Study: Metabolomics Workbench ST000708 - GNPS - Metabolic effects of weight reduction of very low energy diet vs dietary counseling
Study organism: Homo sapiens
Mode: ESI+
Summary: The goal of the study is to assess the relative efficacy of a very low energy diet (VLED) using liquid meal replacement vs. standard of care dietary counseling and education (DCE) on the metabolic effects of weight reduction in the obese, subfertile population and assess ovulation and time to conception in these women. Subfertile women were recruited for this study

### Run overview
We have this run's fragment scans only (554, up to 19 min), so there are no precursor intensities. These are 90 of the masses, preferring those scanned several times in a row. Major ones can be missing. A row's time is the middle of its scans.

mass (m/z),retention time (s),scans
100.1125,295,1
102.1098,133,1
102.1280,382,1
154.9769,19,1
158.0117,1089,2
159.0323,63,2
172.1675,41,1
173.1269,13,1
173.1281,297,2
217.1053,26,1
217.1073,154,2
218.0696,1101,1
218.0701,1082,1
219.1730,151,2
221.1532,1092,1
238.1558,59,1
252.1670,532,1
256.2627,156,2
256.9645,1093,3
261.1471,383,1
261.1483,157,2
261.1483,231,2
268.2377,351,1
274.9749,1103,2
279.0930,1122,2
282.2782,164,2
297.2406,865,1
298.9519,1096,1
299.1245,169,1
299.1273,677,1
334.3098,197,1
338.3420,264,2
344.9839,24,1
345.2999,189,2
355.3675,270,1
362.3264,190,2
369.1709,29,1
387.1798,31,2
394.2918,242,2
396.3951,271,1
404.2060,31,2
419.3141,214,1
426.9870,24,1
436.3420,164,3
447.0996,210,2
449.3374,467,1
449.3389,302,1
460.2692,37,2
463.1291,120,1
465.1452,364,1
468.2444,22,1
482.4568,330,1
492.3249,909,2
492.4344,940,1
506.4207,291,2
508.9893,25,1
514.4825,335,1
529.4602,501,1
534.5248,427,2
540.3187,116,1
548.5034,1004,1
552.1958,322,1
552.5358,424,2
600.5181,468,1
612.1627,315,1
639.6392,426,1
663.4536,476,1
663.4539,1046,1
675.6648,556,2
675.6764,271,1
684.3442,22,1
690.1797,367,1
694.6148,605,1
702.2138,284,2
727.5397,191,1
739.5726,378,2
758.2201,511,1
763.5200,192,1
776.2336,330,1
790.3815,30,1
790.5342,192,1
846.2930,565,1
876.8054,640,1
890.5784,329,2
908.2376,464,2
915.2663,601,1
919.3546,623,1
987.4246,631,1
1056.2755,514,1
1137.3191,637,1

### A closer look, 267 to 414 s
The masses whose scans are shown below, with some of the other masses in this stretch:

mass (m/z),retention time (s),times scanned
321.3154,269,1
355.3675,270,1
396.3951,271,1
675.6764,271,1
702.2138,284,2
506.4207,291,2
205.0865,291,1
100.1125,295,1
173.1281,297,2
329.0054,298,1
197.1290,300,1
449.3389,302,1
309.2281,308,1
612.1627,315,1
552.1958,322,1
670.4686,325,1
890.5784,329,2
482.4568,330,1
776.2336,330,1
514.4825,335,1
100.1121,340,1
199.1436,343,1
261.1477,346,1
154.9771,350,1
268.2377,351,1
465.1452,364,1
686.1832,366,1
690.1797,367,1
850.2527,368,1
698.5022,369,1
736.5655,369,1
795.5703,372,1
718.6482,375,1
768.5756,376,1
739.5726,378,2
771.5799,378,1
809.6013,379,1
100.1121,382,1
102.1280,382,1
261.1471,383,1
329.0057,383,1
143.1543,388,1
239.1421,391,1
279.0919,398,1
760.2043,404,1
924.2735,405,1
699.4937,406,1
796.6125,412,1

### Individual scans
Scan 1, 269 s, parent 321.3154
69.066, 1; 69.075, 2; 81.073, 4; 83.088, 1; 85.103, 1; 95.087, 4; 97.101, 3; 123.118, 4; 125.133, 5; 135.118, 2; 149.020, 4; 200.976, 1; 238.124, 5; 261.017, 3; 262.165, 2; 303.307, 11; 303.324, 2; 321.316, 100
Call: Ion formula C22H41O+; adduct and structure open.

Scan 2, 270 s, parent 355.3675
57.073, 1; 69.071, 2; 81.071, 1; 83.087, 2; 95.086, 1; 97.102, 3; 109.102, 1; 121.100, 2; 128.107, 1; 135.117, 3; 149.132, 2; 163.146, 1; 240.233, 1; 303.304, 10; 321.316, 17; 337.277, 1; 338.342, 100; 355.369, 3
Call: Tentatively the lipid FA 22:1 amide (C22H43NO, [M+NH4]+). This ion alone may not settle the call. Confidence 0.55.
Assigned peaks: m/z 338.342 C22H44NO+ loss of NH3; m/z 355.369 precursor

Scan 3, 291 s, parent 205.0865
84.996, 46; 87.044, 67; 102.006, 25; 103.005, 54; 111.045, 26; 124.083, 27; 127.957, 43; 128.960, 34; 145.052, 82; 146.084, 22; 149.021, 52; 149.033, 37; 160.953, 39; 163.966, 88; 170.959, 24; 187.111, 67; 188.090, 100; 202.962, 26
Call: Ion formula probably C12H13O3+. This spectrum alone may not be enough to confirm it. Some main peaks are unassigned, so the spectrum may be mixed.

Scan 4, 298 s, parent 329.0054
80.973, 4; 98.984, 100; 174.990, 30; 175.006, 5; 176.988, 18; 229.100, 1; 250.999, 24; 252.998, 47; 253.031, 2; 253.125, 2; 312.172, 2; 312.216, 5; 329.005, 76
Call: Ion formula probably C9H19Cl3O4P+. What was isolated is the M+2 isotope of that ion.

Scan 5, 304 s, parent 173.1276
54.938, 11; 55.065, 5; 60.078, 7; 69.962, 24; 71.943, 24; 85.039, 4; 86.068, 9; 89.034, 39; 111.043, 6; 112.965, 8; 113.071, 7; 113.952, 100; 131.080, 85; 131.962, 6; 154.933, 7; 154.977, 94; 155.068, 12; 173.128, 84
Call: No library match. Formula: undetermined. Precursor loses C3H6 to 131.080. Low-mass fragments fit 113.071 C5H9N2O+.

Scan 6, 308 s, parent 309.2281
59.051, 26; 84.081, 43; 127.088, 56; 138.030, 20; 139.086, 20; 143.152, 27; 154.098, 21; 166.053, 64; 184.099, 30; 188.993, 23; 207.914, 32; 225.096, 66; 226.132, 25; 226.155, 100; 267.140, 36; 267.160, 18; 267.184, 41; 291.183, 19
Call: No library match. Formula: undetermined. Low-mass fragments fit 84.081 C5H10N+. Often a marker: 84.081 (lysine or pipecolate immonium); isomers are possible.

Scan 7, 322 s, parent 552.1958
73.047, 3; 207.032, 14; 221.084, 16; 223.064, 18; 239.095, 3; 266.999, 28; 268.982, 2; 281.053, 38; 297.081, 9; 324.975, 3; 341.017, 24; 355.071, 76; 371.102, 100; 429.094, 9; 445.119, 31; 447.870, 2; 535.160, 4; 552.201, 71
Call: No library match. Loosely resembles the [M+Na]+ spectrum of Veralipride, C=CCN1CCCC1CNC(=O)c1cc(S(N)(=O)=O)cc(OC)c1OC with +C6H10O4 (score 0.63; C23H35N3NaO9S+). Formula: undetermined.

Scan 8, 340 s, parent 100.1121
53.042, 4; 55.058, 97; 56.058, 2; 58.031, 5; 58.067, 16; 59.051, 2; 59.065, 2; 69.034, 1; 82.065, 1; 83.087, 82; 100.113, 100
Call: Ion formula C6H14N+; adduct and structure open. A better scan would help confirm this.

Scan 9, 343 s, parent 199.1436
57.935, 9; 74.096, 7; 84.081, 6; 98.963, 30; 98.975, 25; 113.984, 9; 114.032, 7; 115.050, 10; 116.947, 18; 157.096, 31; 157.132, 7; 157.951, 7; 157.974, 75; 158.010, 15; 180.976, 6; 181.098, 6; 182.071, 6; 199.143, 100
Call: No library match. Formula: undetermined. Precursor loses C3H6 to 157.096. Low-mass fragments fit 115.050 C4H7N2O2+, 84.081 C5H10N+, 74.096 C4H12N+.

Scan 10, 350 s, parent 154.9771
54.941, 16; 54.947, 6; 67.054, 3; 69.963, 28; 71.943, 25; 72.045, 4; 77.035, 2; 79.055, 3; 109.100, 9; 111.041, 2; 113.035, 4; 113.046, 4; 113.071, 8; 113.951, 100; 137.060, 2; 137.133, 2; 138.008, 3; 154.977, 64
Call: Likely inorganic or metal-containing ion. Confidence 0.80.

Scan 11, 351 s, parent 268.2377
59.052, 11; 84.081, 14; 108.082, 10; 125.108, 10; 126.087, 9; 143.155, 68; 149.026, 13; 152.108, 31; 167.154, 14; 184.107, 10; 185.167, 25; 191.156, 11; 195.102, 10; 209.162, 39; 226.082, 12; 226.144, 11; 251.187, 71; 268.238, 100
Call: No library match. Formula: undetermined. Low-mass fragments fit 167.154 C10H19N2+, 143.155 C8H19N2+, 125.108 C7H13N2+, 84.081 C5H10N+. Often a marker: 84.081 (lysine or pipecolate immonium); isomers are possible.

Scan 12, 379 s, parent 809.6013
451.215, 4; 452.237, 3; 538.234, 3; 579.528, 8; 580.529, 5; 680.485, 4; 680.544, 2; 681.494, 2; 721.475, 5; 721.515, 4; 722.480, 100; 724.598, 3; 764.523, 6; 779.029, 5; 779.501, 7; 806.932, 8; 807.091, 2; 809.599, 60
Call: Ion formula C42H86N2O10P+; adduct and structure open. This ion alone may not settle the call.

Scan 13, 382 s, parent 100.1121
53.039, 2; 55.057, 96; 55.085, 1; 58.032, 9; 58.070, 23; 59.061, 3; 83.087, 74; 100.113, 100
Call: Ion formula C6H14N+; adduct and structure open. A better scan would help confirm this.

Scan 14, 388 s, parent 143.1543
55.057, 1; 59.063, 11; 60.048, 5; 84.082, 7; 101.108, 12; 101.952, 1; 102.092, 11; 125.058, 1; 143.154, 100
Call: Ion formula probably C8H19N2+. This ion alone may not settle the call.

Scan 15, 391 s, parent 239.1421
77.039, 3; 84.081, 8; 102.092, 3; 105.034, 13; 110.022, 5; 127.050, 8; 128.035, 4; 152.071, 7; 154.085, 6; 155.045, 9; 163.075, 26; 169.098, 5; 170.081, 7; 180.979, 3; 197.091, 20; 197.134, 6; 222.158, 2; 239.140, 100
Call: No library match. Formula: undetermined. Low-mass fragments fit 77.039 C6H5+.

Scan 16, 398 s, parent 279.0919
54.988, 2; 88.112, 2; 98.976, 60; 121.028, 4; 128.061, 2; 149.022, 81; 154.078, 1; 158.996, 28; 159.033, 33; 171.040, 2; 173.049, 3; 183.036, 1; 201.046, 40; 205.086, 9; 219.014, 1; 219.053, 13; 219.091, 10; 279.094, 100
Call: Ion formula C18H16OP+; adduct and structure open. Some main peaks are unassigned, so the spectrum may be mixed.

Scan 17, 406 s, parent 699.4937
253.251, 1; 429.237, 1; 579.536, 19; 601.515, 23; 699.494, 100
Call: C37H73NaO8P+; most likely C37H73O8P as [M+Na]+. No structure assigned. Confidence 0.80. Likely class: Glycerophospholipids.
Assigned peaks: m/z 601.515 C37H70NaO4+ loss of H3PO4; m/z 699.494 precursor

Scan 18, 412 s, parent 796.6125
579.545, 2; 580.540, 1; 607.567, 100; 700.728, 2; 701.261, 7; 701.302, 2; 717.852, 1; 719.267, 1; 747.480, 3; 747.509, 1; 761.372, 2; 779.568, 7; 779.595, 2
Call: Tentatively the lipid PC O-38:5 (C46H84NO7P, [M+H]+). What was isolated is the M+2 isotope of that ion. Confidence 0.67.

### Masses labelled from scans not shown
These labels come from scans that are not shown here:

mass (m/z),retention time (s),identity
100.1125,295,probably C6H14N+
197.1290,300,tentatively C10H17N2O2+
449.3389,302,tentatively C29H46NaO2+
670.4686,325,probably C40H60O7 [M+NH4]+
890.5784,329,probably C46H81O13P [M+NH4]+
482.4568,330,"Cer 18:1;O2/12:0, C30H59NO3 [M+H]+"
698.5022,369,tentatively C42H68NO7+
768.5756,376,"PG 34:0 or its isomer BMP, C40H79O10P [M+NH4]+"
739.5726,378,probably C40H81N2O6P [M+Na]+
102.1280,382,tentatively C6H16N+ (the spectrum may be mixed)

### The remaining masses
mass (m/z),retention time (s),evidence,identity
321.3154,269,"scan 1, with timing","probably [M+H-NH3]+ of the molecule that gives 355.3675 (tentatively FA 22:1 amide), usually a lab contaminant"
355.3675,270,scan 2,"tentatively FA 22:1 amide, C22H43NO [M+NH4]+, usually a lab contaminant"
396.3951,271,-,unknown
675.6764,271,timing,"probably [2M+H]+ of the molecule that gives 355.3675 (tentatively FA 22:1 amide), usually a lab contaminant"
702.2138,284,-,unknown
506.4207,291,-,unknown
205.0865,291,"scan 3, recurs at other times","tentatively C12H13O3+ (the spectrum may be mixed) (perhaps background, or a peak's tail)"
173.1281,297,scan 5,unknown
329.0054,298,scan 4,perhaps an isotope peak of C9H19Cl3O4P+
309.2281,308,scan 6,unknown
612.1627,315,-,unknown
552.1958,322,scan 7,unknown
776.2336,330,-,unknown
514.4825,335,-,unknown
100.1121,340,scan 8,probably C6H14N+
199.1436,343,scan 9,unknown
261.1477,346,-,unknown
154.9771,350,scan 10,probably an inorganic or metal-containing ion
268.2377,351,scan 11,unknown
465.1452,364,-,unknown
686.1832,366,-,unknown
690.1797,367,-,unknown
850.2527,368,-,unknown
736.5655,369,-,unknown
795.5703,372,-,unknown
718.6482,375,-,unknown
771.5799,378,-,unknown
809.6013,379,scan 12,probably C42H86N2O10P+
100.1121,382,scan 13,probably C6H14N+
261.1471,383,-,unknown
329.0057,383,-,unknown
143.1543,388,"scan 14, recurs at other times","tentatively C8H19N2+ (perhaps background, or a peak's tail)"
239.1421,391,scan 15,unknown
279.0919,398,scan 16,probably C18H16OP+ (the spectrum may be mixed)
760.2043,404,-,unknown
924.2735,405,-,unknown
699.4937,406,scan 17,probably C37H73O8P [M+Na]+
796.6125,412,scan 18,perhaps an isotope peak of C46H85NO7P+

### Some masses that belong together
- At 270 s, 3 masses probably come from one molecule, tentatively FA 22:1 amide (C22H43NO), usually a lab contaminant: 355.3675 [M+NH4]+, 675.6764 [2M+H]+ and 321.3154 [M+H-NH3]+.